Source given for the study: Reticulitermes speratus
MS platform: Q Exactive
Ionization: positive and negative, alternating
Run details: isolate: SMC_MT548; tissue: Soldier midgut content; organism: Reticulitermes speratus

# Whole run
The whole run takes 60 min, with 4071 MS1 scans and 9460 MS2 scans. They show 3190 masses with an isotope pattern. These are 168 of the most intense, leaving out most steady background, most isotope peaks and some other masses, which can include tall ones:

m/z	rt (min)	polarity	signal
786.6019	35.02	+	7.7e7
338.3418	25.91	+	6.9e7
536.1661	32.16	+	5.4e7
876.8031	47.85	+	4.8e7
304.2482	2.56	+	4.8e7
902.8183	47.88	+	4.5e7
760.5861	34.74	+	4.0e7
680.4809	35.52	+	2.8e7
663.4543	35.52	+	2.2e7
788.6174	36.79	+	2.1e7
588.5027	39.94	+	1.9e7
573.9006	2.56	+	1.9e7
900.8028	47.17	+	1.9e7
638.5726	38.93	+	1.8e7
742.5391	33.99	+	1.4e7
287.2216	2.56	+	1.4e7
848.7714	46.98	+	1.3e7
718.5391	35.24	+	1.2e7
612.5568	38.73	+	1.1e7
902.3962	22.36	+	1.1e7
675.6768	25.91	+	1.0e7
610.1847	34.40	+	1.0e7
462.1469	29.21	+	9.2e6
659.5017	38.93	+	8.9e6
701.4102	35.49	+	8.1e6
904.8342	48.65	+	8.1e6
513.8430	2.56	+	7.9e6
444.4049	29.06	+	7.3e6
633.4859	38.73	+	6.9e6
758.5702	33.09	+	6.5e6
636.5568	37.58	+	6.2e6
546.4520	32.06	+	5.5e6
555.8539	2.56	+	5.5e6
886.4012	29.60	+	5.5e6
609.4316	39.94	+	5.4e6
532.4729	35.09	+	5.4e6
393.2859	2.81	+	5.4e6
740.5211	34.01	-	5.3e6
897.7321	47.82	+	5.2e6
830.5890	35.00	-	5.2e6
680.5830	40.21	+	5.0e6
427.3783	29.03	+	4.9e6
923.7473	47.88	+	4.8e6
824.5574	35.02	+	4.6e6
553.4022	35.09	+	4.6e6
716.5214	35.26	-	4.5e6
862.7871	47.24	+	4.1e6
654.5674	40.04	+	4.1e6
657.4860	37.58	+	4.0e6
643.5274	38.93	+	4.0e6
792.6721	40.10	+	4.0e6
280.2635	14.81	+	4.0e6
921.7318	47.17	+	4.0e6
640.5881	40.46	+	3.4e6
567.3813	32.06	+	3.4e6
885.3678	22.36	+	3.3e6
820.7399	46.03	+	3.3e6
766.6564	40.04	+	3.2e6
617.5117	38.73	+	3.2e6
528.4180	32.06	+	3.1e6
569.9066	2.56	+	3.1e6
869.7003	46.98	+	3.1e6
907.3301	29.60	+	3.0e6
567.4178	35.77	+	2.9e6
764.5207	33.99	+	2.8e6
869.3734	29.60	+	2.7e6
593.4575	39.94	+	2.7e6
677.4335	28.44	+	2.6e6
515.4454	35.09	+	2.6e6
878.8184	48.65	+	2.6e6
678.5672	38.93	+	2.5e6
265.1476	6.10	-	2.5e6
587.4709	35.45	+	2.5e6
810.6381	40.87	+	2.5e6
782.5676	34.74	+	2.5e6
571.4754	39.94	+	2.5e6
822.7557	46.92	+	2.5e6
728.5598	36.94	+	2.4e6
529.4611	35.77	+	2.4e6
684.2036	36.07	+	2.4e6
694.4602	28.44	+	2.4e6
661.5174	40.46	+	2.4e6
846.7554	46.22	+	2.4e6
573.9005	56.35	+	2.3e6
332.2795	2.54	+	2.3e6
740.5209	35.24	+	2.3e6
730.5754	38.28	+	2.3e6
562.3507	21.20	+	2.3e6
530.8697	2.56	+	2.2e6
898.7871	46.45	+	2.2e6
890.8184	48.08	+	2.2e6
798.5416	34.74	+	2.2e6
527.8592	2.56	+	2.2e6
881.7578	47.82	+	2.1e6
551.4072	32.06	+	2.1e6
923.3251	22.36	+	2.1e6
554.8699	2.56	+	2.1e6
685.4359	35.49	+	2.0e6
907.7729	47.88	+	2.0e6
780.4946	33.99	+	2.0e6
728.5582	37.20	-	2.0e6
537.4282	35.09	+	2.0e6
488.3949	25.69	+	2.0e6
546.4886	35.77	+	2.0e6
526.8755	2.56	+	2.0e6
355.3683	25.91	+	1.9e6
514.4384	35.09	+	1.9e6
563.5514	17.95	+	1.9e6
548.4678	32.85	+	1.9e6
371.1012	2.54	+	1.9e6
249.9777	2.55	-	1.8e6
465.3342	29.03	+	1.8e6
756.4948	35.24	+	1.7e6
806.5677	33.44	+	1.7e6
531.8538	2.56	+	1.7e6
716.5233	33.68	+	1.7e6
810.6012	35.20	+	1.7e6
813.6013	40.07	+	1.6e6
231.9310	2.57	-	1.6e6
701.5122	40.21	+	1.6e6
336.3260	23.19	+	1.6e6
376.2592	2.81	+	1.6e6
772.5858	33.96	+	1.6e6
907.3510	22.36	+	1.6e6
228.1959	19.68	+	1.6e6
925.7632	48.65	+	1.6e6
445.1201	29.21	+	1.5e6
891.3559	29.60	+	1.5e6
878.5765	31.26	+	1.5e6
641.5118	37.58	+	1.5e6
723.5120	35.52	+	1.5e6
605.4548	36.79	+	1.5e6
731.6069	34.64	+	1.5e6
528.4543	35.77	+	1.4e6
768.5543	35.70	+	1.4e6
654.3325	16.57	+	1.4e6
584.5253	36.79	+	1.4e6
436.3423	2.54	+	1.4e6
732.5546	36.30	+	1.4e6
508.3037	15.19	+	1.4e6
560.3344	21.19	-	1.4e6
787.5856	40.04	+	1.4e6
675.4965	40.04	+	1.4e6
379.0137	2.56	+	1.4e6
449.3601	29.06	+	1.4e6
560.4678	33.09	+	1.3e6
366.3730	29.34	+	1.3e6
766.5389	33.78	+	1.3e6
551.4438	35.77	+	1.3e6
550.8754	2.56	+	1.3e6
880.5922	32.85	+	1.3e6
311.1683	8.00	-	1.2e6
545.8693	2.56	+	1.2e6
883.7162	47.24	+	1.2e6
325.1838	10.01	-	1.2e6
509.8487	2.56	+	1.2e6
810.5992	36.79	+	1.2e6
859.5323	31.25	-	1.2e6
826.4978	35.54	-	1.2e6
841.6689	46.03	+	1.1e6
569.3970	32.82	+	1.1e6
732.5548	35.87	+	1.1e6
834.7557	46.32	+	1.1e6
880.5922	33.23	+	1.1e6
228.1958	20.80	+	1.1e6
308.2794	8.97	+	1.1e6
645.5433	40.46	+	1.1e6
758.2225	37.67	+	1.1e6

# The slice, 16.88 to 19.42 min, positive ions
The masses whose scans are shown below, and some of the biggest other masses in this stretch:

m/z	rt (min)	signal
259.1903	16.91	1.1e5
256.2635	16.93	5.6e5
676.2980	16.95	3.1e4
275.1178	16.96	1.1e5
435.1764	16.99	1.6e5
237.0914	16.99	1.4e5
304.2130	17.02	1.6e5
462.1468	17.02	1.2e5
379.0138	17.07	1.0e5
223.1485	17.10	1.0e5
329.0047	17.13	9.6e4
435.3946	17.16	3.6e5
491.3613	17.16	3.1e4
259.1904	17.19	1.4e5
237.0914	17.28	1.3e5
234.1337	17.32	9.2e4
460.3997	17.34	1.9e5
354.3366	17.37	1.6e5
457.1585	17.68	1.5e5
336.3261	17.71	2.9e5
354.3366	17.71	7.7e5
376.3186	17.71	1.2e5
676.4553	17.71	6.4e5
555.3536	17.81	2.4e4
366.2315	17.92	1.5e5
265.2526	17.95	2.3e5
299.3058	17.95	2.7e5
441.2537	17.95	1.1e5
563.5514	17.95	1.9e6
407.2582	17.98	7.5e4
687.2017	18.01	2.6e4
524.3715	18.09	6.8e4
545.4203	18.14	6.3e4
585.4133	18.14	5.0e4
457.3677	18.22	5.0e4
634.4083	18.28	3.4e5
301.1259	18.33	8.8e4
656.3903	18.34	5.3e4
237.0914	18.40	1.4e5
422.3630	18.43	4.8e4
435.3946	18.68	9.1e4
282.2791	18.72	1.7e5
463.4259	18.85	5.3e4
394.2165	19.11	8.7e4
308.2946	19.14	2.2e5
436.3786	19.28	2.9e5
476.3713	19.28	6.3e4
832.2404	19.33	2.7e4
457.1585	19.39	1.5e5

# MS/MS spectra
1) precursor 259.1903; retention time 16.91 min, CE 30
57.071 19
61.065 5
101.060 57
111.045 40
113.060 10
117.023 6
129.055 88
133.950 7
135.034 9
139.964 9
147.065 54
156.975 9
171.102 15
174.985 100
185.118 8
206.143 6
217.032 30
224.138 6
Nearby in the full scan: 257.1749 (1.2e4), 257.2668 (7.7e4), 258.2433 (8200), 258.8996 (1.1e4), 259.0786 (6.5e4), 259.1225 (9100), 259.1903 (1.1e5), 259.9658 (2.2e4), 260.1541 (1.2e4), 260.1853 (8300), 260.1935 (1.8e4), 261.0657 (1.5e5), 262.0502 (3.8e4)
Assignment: [M+H]+ of C14H26O4; best candidate, uncertain: dibutyladipate, CCCCOC(=O)CCCCC(=O)OCCCC. Estimated probability 0.54. Likely class: Fatty Acyls.
Assigned peaks: m/z 185.118 C10H17O3+; m/z 171.102 C9H15O3+; m/z 147.065 C6H11O4+; m/z 129.055 C6H9O3+; m/z 113.060 C6H9O2+; m/z 111.045 C6H7O2+; m/z 101.060 C5H9O2+; m/z 61.065 C3H9O+; m/z 57.071 C4H9+
Possible structures for C14H26O4 [M+H]+ (probability): dibutyladipate, CCCCOC(=O)CCCCC(=O)OCCCC: 54%; Diisobutyl adipate, CC(C)COC(=O)CCCCC(=O)OCC(C)C: 19%; something else: 27%

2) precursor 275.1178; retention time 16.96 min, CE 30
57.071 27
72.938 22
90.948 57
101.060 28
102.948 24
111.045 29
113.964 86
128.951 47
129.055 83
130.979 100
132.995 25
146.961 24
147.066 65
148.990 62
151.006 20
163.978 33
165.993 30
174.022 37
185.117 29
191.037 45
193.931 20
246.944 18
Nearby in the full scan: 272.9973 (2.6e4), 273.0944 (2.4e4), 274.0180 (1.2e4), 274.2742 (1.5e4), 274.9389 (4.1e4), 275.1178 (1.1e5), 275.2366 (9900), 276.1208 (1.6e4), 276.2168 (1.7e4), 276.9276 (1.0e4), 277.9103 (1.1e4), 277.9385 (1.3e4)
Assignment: Likely iron adduct ion: FeC11H25NO3+. Estimated probability 0.91.

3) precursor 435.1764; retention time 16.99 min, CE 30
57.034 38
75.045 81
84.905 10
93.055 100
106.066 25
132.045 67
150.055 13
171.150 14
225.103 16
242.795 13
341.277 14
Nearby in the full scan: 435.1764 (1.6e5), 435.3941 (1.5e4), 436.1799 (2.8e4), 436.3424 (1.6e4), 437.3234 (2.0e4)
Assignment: Tentative composition C21H27N2O8+. Estimated probability 0.63.
Assigned peaks: m/z 225.103 C14H13N2O+; m/z 171.150 C9H19N2O+; m/z 150.055 C8H8NO2+; m/z 132.045 C8H6NO+; m/z 106.066 C7H8N+; m/z 93.055 C3H9O3+; m/z 75.045 C3H7O2+; m/z 57.034 C3H5O+
Possible structures for C21H26N2O8 [M+H]+ (probability): O=C(Nc1ccc(Cc2ccc(NC(=O)OCC(O)CO)cc2)cc1)OCC(O)CO (in silico): 18%; something else: 82%

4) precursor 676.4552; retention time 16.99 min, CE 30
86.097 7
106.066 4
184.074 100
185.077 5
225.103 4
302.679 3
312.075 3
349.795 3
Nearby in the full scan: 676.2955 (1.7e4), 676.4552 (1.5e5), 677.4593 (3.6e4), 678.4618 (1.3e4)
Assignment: C35H67NO9P+; most likely C35H66NO9P as [M+H]+. No structure assigned. Estimated probability 0.86. Likely class: Glycerophospholipids.
Assigned peaks: m/z 184.074 C5H15NO4P+; m/z 86.097 C5H12N+

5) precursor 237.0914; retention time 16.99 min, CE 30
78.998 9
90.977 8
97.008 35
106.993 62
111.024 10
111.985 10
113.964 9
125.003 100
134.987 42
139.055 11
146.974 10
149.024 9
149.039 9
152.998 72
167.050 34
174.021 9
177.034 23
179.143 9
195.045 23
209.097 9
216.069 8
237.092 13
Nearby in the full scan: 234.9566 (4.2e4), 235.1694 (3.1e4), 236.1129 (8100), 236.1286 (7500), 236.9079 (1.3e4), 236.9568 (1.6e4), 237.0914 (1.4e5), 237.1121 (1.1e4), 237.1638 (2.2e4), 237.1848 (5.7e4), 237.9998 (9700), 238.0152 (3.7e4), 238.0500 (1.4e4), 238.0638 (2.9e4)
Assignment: Precursor loses C3H6 to 195.045.

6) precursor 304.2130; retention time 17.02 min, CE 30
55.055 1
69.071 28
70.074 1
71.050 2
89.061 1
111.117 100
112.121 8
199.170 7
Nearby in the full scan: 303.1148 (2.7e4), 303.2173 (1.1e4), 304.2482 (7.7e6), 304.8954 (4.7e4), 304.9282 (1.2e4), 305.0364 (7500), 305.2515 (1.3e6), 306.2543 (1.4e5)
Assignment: No annotation. The spectrum may be mixed.

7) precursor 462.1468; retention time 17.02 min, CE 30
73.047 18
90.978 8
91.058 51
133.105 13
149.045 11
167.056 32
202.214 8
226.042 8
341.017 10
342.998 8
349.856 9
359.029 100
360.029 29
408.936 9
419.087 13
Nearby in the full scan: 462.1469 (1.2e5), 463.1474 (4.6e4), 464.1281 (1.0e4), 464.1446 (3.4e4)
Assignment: Reads as siloxane background ion. Estimated probability 0.95.

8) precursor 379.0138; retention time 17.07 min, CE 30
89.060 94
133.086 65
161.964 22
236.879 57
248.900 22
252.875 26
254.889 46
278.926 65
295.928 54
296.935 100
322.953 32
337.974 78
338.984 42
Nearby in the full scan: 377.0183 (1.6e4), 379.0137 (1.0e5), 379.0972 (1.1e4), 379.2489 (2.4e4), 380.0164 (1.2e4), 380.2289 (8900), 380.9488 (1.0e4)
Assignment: Reads as inorganic or metal-containing ion. Estimated probability 0.80.

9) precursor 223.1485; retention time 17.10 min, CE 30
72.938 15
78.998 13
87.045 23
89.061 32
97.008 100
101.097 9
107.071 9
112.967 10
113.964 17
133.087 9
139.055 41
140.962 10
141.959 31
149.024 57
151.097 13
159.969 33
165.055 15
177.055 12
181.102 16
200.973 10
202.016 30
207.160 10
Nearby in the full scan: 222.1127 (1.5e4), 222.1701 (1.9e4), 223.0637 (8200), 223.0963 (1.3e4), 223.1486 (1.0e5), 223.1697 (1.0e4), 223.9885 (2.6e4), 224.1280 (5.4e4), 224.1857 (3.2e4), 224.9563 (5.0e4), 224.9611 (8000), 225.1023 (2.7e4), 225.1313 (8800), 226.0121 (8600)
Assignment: Precursor loses C3H6 to 181.102.

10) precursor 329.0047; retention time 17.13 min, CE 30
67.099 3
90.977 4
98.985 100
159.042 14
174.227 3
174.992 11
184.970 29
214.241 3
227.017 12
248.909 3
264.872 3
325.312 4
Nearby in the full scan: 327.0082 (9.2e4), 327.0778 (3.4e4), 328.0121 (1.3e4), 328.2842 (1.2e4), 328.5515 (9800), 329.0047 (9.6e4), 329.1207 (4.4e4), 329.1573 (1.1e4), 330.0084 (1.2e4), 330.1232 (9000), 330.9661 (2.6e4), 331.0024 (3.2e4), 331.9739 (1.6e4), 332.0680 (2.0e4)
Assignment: Reads as inorganic or metal-containing ion. A better scan would help confirm this. Estimated probability 0.78.

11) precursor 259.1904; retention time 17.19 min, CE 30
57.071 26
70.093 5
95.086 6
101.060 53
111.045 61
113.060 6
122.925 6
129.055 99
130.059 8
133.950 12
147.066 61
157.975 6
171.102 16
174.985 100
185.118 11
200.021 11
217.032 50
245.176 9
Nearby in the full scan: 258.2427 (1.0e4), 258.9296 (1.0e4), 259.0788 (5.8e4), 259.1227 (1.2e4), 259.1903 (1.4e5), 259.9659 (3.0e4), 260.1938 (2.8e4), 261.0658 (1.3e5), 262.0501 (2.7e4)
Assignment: [M+H]+ of C14H26O4; best candidate, uncertain: dibutyladipate, CCCCOC(=O)CCCCC(=O)OCCCC. Estimated probability 0.54. Likely class: Fatty Acyls.
Assigned peaks: m/z 245.176 C13H25O4+; m/z 185.118 C10H17O3+; m/z 171.102 C9H15O3+; m/z 147.066 C6H11O4+; m/z 129.055 C6H9O3+; m/z 113.060 C6H9O2+; m/z 111.045 C6H7O2+; m/z 101.060 C5H9O2+; m/z 95.086 C7H11+; m/z 57.071 C4H9+
Possible structures for C14H26O4 [M+H]+ (probability): dibutyladipate, CCCCOC(=O)CCCCC(=O)OCCCC: 54%; Diisobutyl adipate, CC(C)COC(=O)CCCCC(=O)OCC(C)C: 19%; something else: 27%

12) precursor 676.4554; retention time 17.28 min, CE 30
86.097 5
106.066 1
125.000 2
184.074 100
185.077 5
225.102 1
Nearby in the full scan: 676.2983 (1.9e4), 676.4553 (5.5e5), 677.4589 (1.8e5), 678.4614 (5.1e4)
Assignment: C35H67NO9P+; most likely C35H66NO9P as [M+H]+. No structure assigned. Estimated probability 0.87. Likely class: Glycerophospholipids.
Assigned peaks: m/z 184.074 C5H15NO4P+; m/z 86.097 C5H12N+

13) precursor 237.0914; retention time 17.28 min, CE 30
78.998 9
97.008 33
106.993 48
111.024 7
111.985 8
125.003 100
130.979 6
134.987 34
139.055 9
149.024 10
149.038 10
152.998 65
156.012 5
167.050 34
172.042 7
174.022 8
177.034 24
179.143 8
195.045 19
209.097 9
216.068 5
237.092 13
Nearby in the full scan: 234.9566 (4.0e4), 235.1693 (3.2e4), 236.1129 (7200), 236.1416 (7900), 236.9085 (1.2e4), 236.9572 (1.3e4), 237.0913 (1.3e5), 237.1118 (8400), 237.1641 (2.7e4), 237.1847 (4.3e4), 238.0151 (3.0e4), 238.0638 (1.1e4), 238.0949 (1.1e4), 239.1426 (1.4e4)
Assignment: Precursor loses C3H6 to 195.045.

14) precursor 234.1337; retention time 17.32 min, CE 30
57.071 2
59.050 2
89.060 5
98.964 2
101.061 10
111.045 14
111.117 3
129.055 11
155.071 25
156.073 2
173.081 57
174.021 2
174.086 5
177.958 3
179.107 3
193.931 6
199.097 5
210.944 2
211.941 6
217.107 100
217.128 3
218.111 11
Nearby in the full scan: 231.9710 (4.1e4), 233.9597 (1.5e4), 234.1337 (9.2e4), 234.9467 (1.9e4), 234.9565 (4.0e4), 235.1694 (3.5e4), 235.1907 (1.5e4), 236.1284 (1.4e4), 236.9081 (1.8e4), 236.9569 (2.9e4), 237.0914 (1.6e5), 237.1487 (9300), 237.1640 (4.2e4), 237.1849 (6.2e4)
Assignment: Likely Lactone G (AA-DEG), O=C1CCCCC(=O)OCCOCCO1 or a close isomer (C10H16O5, [M+NH4]+). Estimated probability 0.81.
Assigned peaks: m/z 217.107 C10H17O5+; m/z 199.097 C10H15O4+; m/z 173.081 C8H13O4+; m/z 155.071 C8H11O3+; m/z 129.055 C6H9O3+; m/z 111.045 C6H7O2+; m/z 101.061 C5H9O2+; m/z 89.060 C4H9O2+
Possible structures for C10H16O5 [M+NH4]+ (probability): Lactone G (AA-DEG), O=C1CCCCC(=O)OCCOCCO1: 42%; something else: 58%

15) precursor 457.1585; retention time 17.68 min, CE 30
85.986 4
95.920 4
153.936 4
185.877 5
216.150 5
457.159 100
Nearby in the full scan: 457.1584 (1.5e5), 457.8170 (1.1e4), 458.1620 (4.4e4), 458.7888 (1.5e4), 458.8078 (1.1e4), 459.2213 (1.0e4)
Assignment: Ion formula C21H26N2NaO8+; adduct and structure open. Another ion of the same compound would help confirm this.

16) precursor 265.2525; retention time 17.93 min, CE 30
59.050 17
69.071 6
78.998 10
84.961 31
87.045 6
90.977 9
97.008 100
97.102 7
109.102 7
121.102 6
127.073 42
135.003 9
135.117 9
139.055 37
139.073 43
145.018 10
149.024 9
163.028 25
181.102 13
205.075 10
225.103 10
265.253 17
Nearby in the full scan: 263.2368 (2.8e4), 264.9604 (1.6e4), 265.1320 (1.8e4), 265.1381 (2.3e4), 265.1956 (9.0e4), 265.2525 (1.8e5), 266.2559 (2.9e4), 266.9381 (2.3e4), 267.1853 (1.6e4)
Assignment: Tentative composition C18H33O+. Possibly formed in the source. Some main peaks are unassigned, so the spectrum may be mixed.

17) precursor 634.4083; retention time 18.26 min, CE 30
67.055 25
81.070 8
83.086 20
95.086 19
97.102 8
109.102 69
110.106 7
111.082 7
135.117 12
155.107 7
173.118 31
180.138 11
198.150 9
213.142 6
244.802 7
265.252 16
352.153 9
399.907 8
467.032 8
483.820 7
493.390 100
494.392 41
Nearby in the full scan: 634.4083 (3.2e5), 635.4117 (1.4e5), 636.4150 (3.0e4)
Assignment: Tentative composition C32H61NO9P+.
Assigned peaks: m/z 493.390 C30H53O5+; m/z 352.153 C14H27NO7P+; m/z 198.150 C11H20NO2+; m/z 180.138 C11H18NO+; m/z 173.118 C9H17O3+; m/z 155.107 C9H15O2+; m/z 135.117 C10H15+; m/z 111.082 C7H11O+; m/z 109.102 C8H13+; m/z 97.102 C7H13+; m/z 95.086 C7H11+; m/z 83.086 C6H11+; m/z 81.070 C6H9+; m/z 67.055 C5H7+

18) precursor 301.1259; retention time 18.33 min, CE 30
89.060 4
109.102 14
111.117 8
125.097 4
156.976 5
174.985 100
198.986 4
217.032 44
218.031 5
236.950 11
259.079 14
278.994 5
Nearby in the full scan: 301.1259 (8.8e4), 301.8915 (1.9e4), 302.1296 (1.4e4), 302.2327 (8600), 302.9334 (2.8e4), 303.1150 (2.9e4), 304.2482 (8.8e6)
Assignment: Precursor loses C3H6 to 259.079. Candidate ion formulas, none certain: C12H22NaO7+, score 0.50; C18H21O2S+, score 0.39. The first would be C12H22O7 as [M+Na]+. Assuming C12H22NaO7+: peaks explained: 259.079 C9H16NaO7+, 217.032 C6H10NaO7+, 156.976 C3H2NaO6+, 111.117 C8H15+, 109.102 C8H13+, 89.060 C4H9O2+.

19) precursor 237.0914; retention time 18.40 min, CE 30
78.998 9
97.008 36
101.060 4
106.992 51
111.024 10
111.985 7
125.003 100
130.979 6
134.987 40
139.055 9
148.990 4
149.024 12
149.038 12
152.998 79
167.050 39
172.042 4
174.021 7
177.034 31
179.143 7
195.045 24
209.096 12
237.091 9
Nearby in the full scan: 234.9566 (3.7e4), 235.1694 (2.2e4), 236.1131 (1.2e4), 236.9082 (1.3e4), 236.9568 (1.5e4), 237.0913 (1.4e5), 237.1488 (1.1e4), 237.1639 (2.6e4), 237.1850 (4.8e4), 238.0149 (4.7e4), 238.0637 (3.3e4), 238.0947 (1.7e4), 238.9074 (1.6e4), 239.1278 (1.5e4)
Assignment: Precursor loses CO to 209.096, C3H6 to 195.045.

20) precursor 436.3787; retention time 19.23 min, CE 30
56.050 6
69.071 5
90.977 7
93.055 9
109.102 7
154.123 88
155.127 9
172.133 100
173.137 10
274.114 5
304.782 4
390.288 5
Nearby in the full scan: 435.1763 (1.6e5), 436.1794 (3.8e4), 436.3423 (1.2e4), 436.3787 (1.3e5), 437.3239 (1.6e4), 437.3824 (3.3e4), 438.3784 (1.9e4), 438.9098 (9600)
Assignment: C27H50NO3+; most likely C27H49NO3 as [M+H]+. No structure assigned. Estimated probability 0.89.
Assigned peaks: m/z 172.133 C9H18NO2+; m/z 154.123 C9H16NO+; m/z 109.102 C8H13+; m/z 93.055 C3H9O3+; m/z 69.071 C5H9+; m/z 56.050 C3H6N+

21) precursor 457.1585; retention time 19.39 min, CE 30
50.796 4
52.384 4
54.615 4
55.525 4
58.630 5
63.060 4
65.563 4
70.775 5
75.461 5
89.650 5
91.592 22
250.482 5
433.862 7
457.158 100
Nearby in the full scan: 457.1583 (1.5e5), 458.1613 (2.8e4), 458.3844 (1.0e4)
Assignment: Ion formula C21H26N2NaO8+; adduct and structure open. Another ion of the same compound would help confirm this.

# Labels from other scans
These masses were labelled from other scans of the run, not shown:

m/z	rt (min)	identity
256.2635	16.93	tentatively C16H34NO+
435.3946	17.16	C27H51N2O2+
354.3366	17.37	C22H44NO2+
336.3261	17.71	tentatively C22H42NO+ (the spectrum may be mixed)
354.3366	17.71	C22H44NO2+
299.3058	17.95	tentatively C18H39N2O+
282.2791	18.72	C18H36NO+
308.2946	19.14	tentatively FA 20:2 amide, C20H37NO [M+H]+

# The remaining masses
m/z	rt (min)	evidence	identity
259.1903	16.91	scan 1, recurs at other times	tentatively dibutyladipate, C14H26O4 [M+H]+, usually a lab contaminant (perhaps background, or a peak's tail)
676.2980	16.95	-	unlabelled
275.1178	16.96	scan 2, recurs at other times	probably an iron adduct ion (perhaps background, or a peak's tail)
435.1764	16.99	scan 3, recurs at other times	tentatively C21H27N2O8+ (perhaps background, or a peak's tail)
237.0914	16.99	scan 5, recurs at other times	unlabelled (perhaps background, or a peak's tail)
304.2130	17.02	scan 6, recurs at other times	unlabelled (perhaps background, or a peak's tail)
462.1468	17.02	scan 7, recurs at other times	probably a siloxane background ion (perhaps background, or a peak's tail)
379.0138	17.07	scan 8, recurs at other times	probably an inorganic or metal-containing ion (perhaps background, or a peak's tail)
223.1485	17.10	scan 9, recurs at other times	unlabelled (perhaps background, or a peak's tail)
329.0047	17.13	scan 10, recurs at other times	probably an inorganic or metal-containing ion (perhaps background, or a peak's tail)
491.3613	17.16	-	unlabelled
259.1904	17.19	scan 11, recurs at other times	tentatively dibutyladipate, C14H26O4 [M+H]+, usually a lab contaminant (perhaps background, or a peak's tail)
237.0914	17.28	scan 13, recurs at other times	unlabelled (perhaps background, or a peak's tail)
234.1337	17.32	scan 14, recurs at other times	likely Lactone G (AA-DEG) or an isomer, C10H16O5 [M+NH4]+, usually a lab contaminant (perhaps background, or a peak's tail)
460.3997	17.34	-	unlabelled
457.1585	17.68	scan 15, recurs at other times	probably C21H26N2NaO8+ (perhaps background, or a peak's tail)
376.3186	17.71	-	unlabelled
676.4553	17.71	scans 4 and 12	probably C35H66NO9P [M+H]+
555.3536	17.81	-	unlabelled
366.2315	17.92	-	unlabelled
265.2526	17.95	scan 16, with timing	probably [M+H-NH3]+ of the molecule that gives 299.3058 (tentatively C18H35NO)
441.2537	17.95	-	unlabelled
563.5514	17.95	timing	probably [2M+H]+ of the molecule that gives 299.3058 (tentatively C18H35NO)
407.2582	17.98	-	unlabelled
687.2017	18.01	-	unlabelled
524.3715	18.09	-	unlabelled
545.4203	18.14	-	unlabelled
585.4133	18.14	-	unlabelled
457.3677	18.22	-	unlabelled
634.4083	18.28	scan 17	tentatively C32H61NO9P+
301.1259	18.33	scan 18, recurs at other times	unlabelled (perhaps background, or a peak's tail)
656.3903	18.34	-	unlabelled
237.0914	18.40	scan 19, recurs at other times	unlabelled (perhaps background, or a peak's tail)
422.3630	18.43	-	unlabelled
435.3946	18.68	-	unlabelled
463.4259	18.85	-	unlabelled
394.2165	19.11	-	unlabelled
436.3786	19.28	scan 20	probably C27H49NO3 [M+H]+
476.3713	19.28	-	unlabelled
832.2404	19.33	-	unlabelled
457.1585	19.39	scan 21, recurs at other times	probably C21H26N2NaO8+ (perhaps background, or a peak's tail)

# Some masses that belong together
- At 17.95 min, 3 masses probably come from one molecule, C18H35NO: 299.3058 [M+NH4]+, 563.5514 [2M+H]+ and 265.2526 [M+H-NH3]+.